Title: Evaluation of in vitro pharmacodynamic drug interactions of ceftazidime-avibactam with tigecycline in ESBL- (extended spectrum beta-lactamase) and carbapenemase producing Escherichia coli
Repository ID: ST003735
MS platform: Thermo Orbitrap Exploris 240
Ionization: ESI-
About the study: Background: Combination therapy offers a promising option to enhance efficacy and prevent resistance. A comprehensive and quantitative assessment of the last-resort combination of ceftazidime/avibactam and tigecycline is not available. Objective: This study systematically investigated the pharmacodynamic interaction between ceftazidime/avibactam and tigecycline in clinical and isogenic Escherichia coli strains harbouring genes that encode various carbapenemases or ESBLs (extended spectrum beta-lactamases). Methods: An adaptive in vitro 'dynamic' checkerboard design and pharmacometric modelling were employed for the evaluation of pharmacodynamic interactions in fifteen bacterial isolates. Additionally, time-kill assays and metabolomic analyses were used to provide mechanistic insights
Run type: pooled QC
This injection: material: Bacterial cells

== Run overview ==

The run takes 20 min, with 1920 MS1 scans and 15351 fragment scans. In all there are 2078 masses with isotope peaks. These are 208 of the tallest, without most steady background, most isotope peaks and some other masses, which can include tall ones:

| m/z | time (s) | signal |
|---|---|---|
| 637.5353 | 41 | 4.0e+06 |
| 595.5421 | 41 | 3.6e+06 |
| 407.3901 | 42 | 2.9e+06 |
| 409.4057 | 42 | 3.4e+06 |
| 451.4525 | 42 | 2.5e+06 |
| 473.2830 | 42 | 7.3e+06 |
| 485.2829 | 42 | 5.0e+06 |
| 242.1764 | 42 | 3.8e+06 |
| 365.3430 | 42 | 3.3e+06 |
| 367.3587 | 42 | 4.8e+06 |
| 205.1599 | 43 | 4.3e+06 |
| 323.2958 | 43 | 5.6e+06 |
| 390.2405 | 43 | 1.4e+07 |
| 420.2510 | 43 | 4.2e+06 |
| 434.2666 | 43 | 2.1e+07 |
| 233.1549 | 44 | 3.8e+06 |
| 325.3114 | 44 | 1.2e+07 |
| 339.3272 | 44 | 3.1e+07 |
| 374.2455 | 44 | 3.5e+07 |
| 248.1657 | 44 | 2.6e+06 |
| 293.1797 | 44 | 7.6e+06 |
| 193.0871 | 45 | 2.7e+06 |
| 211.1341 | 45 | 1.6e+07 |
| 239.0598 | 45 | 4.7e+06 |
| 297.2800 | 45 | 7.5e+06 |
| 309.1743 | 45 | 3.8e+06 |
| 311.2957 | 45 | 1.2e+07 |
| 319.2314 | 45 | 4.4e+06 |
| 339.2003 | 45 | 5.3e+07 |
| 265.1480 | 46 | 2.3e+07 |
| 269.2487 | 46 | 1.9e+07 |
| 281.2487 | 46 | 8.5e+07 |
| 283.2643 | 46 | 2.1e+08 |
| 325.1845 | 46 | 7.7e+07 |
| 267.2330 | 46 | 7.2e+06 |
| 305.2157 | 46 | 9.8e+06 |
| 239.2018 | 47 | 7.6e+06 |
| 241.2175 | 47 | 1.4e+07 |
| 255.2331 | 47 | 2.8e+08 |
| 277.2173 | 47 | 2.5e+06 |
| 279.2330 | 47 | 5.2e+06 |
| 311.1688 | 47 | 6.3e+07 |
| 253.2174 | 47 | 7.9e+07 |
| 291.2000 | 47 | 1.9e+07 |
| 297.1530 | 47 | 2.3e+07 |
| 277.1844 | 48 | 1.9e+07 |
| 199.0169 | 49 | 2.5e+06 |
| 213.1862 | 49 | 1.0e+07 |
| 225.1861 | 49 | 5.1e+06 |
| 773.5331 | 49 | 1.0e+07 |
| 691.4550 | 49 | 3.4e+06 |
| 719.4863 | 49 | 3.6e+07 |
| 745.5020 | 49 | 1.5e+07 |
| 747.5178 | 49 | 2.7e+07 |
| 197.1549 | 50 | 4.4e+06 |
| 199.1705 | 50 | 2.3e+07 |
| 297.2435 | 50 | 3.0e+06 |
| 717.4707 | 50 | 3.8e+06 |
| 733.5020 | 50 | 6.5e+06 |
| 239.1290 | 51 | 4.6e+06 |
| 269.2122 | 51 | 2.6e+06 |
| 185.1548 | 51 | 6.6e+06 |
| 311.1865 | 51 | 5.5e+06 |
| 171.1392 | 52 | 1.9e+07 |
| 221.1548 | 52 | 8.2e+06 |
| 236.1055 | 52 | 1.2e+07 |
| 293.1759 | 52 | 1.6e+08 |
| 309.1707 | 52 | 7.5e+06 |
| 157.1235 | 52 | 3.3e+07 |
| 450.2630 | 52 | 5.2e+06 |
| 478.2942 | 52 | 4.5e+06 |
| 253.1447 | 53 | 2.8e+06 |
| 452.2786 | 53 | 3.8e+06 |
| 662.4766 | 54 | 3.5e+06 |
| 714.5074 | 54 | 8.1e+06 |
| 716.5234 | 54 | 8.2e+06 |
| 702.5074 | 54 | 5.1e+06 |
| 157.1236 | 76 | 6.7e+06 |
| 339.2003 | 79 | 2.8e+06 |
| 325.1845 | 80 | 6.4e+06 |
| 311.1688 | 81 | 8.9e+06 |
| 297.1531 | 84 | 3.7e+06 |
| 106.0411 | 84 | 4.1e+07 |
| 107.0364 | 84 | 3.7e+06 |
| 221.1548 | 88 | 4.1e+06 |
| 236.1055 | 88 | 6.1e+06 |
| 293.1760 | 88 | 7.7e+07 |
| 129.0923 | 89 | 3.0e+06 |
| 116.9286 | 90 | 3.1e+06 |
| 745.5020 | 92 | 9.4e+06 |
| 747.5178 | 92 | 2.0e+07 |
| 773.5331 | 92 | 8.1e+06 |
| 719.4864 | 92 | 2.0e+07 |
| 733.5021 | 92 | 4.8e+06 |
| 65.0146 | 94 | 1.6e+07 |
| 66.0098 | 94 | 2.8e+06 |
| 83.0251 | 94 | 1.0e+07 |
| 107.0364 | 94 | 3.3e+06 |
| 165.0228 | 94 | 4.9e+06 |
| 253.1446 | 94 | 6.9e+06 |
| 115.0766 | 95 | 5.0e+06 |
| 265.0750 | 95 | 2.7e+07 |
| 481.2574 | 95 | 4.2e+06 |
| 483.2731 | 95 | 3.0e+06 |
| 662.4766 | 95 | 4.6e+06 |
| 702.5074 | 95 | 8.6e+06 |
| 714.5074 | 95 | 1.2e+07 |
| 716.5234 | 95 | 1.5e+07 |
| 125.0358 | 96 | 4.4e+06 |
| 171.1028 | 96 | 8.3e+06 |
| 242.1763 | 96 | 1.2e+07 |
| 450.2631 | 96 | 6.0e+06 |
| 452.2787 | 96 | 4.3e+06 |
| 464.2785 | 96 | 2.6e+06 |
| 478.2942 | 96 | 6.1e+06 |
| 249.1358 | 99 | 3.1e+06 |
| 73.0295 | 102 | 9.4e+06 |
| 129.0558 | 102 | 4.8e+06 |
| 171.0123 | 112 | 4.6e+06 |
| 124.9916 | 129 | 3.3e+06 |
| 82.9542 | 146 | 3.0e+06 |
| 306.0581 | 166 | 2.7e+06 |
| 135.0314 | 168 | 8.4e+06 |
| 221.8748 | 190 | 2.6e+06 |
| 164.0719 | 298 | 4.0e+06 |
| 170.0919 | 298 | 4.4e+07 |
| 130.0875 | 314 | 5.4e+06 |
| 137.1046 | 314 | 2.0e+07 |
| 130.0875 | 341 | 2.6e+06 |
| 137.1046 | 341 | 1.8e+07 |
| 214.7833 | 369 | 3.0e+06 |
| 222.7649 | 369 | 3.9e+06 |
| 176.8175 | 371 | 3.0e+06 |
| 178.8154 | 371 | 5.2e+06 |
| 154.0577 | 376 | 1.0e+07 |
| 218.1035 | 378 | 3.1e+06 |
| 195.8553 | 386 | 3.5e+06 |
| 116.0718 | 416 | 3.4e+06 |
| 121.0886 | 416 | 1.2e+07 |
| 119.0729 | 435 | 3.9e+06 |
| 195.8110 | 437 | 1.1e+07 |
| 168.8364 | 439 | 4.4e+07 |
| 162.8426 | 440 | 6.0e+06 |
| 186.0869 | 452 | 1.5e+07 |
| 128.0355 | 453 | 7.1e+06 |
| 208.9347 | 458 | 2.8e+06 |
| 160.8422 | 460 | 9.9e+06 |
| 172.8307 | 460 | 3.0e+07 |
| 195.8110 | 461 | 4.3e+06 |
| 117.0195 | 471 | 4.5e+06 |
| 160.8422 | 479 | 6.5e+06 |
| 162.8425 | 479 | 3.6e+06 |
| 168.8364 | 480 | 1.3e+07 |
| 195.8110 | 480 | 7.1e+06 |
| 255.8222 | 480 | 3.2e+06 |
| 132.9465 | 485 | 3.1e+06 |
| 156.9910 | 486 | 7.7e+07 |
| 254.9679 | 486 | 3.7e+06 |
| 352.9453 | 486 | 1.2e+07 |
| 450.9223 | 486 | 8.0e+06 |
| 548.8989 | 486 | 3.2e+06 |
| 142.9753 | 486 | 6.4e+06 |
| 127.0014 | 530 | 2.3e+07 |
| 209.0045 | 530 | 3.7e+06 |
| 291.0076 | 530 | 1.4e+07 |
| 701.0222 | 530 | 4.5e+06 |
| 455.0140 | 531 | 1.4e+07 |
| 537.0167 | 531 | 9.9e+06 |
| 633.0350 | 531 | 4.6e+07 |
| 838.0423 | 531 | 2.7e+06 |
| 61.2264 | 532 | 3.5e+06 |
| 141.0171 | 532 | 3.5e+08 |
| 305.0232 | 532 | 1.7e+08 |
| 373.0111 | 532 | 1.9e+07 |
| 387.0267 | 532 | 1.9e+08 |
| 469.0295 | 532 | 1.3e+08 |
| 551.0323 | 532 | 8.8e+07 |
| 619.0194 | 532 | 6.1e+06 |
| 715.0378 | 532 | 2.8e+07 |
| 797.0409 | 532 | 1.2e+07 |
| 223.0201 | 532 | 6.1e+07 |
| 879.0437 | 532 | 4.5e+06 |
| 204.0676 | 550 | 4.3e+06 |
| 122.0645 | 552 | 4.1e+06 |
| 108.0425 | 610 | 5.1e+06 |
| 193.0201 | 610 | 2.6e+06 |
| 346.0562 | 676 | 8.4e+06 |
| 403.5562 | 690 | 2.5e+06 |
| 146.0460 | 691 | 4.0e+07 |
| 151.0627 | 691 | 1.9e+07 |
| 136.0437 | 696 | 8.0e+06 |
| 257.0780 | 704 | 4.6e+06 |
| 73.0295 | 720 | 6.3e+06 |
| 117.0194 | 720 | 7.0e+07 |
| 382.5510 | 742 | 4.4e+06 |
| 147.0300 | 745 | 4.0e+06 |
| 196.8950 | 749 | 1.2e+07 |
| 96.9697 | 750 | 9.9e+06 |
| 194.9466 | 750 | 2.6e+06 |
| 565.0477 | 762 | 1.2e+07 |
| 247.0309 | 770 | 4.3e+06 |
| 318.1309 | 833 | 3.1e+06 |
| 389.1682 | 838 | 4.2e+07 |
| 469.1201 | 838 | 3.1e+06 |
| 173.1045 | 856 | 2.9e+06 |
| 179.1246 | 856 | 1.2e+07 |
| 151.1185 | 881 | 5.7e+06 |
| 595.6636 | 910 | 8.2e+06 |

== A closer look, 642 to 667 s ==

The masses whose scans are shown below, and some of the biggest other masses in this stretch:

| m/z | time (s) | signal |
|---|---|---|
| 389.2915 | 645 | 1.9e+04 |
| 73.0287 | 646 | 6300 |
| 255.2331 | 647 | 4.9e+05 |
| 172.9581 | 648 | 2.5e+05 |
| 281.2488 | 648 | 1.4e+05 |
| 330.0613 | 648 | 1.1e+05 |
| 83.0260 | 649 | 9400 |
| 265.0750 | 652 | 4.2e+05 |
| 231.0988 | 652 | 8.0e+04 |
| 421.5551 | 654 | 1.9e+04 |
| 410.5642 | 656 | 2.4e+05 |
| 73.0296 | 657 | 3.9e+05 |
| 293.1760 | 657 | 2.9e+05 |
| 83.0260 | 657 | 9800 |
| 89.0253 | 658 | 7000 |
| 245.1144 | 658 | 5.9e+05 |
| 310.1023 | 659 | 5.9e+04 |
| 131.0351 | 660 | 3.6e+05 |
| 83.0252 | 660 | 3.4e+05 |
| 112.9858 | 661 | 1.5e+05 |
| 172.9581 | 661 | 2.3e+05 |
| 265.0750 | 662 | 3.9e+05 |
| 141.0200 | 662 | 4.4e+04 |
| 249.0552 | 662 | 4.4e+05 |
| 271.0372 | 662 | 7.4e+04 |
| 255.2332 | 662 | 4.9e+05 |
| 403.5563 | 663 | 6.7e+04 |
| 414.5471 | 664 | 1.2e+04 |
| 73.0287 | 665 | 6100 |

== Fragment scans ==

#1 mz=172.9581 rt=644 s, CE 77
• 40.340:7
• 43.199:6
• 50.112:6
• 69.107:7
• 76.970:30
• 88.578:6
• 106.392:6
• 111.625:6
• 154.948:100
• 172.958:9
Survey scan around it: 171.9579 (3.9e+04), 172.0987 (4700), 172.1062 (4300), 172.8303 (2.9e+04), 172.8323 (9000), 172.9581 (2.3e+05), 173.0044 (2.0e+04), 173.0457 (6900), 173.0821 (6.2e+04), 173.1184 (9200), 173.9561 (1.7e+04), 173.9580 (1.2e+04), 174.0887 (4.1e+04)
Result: Reads as inorganic or metal-containing ion. A better scan would help confirm this.

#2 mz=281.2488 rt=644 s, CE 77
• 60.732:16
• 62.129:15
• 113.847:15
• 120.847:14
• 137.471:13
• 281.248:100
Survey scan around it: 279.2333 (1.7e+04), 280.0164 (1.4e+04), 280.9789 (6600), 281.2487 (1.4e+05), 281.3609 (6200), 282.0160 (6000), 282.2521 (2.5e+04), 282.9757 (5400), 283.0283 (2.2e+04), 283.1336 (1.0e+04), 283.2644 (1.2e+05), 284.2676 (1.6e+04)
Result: The ion is C18H33O2-. A better scan would help confirm this.

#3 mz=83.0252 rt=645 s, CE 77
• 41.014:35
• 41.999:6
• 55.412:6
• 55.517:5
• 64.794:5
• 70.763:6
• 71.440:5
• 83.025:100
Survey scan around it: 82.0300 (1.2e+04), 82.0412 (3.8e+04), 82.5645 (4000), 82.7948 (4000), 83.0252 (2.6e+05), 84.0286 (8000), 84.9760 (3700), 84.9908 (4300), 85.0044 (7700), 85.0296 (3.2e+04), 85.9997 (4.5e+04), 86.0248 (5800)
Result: Ion C3H3N2O-, likely [M-H]- of C3H4N2O; structure open.
Ranked candidates for C3H4N2O [M-H]-: 0.35 N-cyanoacetamide, CC(=O)NC#N; 0.65 other
Peak assignments: 83.025 precursor; 41.999 CNO- (C2H3N lost)

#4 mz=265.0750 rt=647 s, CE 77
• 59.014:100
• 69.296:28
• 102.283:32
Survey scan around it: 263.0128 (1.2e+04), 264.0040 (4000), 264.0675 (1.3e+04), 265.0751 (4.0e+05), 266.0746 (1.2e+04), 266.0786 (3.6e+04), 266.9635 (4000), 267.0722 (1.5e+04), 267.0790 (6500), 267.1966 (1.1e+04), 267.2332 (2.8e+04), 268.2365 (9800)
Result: Ion C10H17O6S-, likely [M-H]- of C10H18O6S; structure open. A better scan would help confirm this.
Peak assignments: 59.014 C2H3O2-

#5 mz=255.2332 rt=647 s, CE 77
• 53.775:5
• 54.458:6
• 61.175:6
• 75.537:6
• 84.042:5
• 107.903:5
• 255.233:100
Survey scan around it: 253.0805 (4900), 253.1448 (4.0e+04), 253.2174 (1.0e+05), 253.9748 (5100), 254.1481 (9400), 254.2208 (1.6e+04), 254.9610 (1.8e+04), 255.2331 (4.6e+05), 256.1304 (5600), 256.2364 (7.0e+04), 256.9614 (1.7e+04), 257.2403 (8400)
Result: The ion is C16H31O2-. A better scan would help confirm this.

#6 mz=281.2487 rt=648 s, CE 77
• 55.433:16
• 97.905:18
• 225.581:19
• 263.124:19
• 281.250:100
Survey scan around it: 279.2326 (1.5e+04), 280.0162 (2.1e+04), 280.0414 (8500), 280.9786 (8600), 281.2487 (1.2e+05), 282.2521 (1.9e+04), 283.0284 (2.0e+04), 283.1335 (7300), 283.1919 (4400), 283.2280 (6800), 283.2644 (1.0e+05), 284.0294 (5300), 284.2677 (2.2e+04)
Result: The ion is C18H33O2-. A better scan would help confirm this.

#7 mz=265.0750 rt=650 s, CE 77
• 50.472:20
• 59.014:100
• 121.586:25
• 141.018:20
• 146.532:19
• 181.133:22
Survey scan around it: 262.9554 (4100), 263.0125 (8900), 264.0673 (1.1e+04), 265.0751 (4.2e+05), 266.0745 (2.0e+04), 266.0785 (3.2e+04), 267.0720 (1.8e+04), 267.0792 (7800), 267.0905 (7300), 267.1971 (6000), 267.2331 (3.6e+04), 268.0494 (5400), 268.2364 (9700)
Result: The ion is C10H17O6S-. A better scan would help confirm this.

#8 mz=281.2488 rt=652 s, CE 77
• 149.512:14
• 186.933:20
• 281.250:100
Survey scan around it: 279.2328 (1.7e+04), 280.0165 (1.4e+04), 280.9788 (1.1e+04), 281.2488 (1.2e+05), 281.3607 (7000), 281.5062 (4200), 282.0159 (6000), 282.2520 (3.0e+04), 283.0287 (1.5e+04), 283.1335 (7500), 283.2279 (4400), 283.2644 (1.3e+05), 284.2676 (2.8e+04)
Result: The ion is C18H33O2-. A better scan would help confirm this.

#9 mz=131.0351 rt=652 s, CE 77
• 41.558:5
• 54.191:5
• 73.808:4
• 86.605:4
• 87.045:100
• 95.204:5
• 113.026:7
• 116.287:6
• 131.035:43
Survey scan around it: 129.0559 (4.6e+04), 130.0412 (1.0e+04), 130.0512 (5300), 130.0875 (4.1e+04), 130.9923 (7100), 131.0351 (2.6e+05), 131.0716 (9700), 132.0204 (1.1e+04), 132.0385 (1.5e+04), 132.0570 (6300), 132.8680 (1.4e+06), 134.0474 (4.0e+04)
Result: The ion is C5H7O4-. Likely class: Fatty Acyls.
Peak assignments: 131.035 precursor; 87.045 C4H7O2- (CO2 lost)

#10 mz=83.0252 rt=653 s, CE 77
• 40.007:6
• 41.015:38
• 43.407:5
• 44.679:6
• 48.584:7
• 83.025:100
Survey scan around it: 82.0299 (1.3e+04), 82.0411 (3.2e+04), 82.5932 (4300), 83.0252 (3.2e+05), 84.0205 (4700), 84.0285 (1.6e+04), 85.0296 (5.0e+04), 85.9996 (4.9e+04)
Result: Ion C3H3N2O-, likely [M-H]- of C3H4N2O; structure open.
Ranked candidates for C3H4N2O [M-H]-: 0.45 N-cyanoacetamide, CC(=O)NC#N; 0.55 other

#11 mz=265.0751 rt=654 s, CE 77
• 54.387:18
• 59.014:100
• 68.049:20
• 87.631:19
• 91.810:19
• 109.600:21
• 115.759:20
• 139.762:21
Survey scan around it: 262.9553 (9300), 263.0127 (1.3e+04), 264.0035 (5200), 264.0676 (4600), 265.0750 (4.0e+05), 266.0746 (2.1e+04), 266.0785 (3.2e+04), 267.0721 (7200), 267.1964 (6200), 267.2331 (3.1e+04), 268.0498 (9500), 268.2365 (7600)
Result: Tentative composition C10H17O6S-. A better scan would help confirm this. Much of the strong signal is not assigned to this ion.

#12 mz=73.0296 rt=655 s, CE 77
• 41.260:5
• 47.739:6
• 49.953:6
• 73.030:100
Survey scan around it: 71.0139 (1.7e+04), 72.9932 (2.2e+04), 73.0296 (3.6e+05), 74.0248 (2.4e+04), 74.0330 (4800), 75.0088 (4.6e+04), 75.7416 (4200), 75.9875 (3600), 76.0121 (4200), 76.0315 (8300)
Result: The ion is C3H5O2-. A better scan would help confirm this.

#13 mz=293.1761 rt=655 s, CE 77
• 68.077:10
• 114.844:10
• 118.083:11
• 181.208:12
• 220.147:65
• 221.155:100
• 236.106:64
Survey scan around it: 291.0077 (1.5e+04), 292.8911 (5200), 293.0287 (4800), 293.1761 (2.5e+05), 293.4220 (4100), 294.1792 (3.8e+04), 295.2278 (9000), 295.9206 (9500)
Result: Candidate ion formulas, none certain: C17H25O4- 0.87. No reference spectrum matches.

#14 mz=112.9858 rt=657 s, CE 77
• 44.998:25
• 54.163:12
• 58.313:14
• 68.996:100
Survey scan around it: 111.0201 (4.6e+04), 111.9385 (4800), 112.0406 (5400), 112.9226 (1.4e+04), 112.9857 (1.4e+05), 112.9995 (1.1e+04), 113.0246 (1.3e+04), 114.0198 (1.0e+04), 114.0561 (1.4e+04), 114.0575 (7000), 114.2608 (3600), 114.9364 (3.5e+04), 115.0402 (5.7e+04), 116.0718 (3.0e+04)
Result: Likely Trifluoroacetic acid, O=C(O)C(F)(F)F (C2HF3O2, [M-H]-). Likely class: Carboxylic acids and derivatives.
Ranked candidates for C2HF3O2 [M-H]-: 0.81 Trifluoroacetic acid, O=C(O)C(F)(F)F; 0.19 other
Peak assignments: 68.996 CF3- (CO2 lost)

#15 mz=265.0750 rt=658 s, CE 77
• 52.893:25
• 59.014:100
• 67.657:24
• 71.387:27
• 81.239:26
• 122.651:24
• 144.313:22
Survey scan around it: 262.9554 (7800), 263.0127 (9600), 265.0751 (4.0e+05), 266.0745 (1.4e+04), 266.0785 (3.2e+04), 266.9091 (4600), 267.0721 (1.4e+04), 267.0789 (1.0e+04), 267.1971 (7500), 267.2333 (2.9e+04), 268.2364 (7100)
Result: Tentative composition C10H17O6S-. A better scan would help confirm this. Much of the strong signal is not assigned to this ion.

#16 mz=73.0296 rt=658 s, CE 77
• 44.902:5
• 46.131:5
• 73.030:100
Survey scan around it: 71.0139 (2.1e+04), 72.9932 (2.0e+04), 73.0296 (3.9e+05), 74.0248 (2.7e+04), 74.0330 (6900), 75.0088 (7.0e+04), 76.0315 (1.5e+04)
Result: Tentative composition C3H5O2-. A better scan would help confirm this.

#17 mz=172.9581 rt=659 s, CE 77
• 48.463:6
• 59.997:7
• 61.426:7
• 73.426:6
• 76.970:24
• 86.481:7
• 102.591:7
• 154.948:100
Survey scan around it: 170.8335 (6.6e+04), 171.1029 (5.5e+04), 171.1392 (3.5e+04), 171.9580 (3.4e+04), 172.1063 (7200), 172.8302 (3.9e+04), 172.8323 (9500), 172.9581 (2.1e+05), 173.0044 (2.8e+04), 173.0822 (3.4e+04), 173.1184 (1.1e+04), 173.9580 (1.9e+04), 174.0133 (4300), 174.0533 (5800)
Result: Tentative composition C2H5O5S2-. A better scan would help confirm this.
Peak assignments: 154.948 C2H3O4S2- (H2O lost); 76.970 CHO2S- (CH4O3S lost)

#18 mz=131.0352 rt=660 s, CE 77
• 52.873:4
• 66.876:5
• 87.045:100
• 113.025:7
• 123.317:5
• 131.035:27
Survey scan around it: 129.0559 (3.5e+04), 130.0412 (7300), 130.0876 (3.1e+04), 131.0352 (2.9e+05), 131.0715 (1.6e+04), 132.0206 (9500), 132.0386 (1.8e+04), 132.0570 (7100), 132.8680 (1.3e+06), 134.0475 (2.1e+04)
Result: The ion is C5H7O4-. Likely class: Fatty Acyls.
Peak assignments: 131.035 precursor; 113.025 C5H5O3- (H2O lost); 87.045 C4H7O2- (CO2 lost)

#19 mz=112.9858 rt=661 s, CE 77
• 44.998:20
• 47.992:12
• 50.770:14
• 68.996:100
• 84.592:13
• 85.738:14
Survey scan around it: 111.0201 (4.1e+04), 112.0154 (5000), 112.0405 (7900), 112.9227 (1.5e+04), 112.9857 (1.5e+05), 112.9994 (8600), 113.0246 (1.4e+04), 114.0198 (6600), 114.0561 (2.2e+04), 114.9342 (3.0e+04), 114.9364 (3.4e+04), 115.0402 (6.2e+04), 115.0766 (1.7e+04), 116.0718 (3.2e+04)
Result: Tentatively Trifluoroacetic acid, O=C(O)C(F)(F)F (C2HF3O2, [M-H]-). Likely class: Carboxylic acids and derivatives.
Ranked candidates for C2HF3O2 [M-H]-: 0.51 Trifluoroacetic acid, O=C(O)C(F)(F)F; 0.12 2,2-difluoro-2-hydroxyacetyl fluoride, O=C(F)C(O)(F)F; 0.05 3,3,4-trifluorodioxetane, FC1OOC1(F)F; 0.32 other
Peak assignments: 68.996 CF3- (CO2 lost)

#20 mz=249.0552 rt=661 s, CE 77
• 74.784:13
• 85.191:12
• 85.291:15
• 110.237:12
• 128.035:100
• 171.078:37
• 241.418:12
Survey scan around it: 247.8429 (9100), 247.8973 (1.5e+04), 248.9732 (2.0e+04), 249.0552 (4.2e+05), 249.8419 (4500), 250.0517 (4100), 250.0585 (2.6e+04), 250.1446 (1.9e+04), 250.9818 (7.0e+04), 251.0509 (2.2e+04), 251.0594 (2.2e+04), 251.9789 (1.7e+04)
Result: Likely gamma-Glutamylcysteine, NC(CCC(=O)NC(CS)C(=O)O)C(=O)O (C8H14N2O5S, [M-H]-). Likely class: Carboxylic acids and derivatives.
Ranked candidates for C8H14N2O5S [M-H]-: 0.80 gamma-Glutamylcysteine, NC(CCC(=O)NC(CS)C(=O)O)C(=O)O; 0.20 other
Peak assignments: 171.078 C7H11N2O3- (CH2O2S lost); 128.035 C5H6NO3- (*C(=O)CCC(N)C(=O)O)

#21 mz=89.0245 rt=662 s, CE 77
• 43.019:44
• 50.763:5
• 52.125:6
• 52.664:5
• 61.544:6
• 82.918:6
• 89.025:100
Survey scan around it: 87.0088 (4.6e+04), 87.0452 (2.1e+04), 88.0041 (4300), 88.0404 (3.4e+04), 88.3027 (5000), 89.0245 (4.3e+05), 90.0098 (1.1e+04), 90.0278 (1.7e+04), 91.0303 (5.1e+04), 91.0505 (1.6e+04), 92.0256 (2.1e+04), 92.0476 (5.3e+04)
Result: The ion is C3H5O3-. A better scan would help confirm this.
Peak assignments: 89.025 precursor; 43.019 C2H3O- (CH2O2 lost)

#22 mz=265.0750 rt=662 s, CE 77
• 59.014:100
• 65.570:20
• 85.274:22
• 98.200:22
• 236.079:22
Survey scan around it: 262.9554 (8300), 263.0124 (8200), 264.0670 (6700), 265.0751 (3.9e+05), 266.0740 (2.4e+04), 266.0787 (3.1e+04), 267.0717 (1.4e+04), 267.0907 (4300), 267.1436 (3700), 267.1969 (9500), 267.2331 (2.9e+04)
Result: The ion is C10H17O6S-. A better scan would help confirm this.
Peak assignments: 59.014 C2H3O2-

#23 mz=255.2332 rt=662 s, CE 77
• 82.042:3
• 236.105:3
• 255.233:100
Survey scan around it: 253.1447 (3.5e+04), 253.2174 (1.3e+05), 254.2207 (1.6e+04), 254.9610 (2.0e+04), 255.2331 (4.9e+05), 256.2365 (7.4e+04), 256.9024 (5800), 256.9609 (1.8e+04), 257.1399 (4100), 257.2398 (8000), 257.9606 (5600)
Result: The ion is C16H31O2-. A better scan would help confirm this.
Ranked candidates for C16H32O2 [M-H]-: 0.29 Palmitic acid, CCCCCCCCCCCCCCCC(=O)O; 0.71 other

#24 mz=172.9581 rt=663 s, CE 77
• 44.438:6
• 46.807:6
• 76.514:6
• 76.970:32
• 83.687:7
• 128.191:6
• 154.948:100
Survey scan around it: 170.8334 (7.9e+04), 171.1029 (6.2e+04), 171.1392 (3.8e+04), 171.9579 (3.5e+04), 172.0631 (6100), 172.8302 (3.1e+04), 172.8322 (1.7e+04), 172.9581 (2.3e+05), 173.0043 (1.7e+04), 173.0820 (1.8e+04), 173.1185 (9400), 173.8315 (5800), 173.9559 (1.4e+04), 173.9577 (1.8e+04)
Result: Tentative composition C2H5O5S2-. A better scan would help confirm this.
Peak assignments: 154.948 C2H3O4S2- (H2O lost); 76.970 CHO2S- (CH4O3S lost)

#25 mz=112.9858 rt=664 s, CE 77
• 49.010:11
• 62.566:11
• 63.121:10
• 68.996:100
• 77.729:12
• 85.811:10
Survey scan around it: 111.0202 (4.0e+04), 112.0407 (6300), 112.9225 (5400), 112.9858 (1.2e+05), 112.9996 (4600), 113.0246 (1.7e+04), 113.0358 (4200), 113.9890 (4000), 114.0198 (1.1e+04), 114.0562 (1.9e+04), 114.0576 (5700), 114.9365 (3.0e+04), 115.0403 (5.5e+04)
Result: Ion C2F3O2-, likely [M-H]- of C2HF3O2; structure open. Likely class: Carboxylic acids and derivatives. A better scan would help confirm this.
Ranked candidates for C2HF3O2 [M-H]-: 0.39 Trifluoroacetic acid, O=C(O)C(F)(F)F; 0.09 2,2-difluoro-2-hydroxyacetyl fluoride, O=C(F)C(O)(F)F; 0.04 3,3,4-trifluorodioxetane, FC1OOC1(F)F; 0.48 other
Peak assignments: 68.996 CF3- (CO2 lost)

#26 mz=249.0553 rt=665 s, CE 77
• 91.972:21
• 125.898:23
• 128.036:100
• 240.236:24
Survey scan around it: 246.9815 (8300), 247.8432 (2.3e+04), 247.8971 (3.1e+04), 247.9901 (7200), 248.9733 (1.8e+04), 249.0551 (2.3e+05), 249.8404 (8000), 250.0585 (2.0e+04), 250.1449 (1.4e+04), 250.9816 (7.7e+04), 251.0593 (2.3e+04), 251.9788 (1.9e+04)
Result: Tentatively gamma-Glutamylcysteine, NC(CCC(=O)NC(CS)C(=O)O)C(=O)O or a related isomer (C8H14N2O5S, [M-H]-). Likely class: Carboxylic acids and derivatives.
Ranked candidates for C8H14N2O5S [M-H]-: 0.48 gamma-Glutamylcysteine, NC(CCC(=O)NC(CS)C(=O)O)C(=O)O; 0.10 glutamylcysteine, NC(CCC(=O)O)C(=O)NC(CS)C(=O)O; 0.10 Cys-Glu, NC(CS)C(=O)NC(CCC(=O)O)C(=O)O; 0.32 other
Peak assignments: 128.036 C5H6NO3-

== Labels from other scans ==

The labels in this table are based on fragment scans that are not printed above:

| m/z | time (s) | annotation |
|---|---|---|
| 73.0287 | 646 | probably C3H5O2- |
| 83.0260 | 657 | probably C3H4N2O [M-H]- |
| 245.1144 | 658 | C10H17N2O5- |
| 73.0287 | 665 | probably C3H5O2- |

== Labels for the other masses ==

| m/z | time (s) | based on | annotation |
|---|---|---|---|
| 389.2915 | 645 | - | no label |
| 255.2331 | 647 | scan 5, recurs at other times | probably C16H31O2- (perhaps background, or a peak's tail) |
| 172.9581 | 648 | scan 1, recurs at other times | probably an inorganic or metal-containing ion (perhaps background, or a peak's tail) |
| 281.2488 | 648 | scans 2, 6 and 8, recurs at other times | probably C18H33O2- (perhaps background, or a peak's tail) |
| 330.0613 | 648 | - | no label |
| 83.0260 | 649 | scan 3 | probably C3H4N2O [M-H]- |
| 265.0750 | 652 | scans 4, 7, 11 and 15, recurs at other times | probably C10H18O6S [M-H]- (perhaps background, or a peak's tail) |
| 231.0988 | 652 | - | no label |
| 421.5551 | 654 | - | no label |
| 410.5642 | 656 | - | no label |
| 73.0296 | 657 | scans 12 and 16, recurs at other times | probably C3H5O2- (perhaps background, or a peak's tail) |
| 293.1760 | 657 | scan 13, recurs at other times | no label (perhaps background, or a peak's tail) |
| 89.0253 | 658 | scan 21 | probably C3H5O3- |
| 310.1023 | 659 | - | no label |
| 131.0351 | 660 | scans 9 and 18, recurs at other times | C5H7O4- (perhaps background, or a peak's tail) |
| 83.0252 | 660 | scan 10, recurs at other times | probably C3H4N2O [M-H]- (perhaps background, or a peak's tail) |
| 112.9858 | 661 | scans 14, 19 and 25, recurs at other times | likely Trifluoroacetic acid, C2HF3O2 [M-H]-, usually a lab contaminant (perhaps background, or a peak's tail) |
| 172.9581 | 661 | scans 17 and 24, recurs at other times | tentatively C2H5O5S2- (perhaps background, or a peak's tail) |
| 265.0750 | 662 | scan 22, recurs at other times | probably C10H17O6S- (perhaps background, or a peak's tail) |
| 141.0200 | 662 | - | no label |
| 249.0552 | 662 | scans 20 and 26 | likely gamma-Glutamylcysteine, C8H14N2O5S [M-H]- |
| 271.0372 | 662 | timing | probably [M+Na-2H]- of the molecule that gives 249.0552 (likely gamma-Glutamylcysteine) |
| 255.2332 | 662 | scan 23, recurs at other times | probably C16H31O2- (perhaps background, or a peak's tail) |
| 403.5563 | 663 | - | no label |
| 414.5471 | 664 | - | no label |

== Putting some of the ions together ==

- At 662 s, 2 masses probably come from one molecule, likely gamma-Glutamylcysteine (C8H14N2O5S): 249.0552 [M-H]- and 271.0372 [M+Na-2H]-.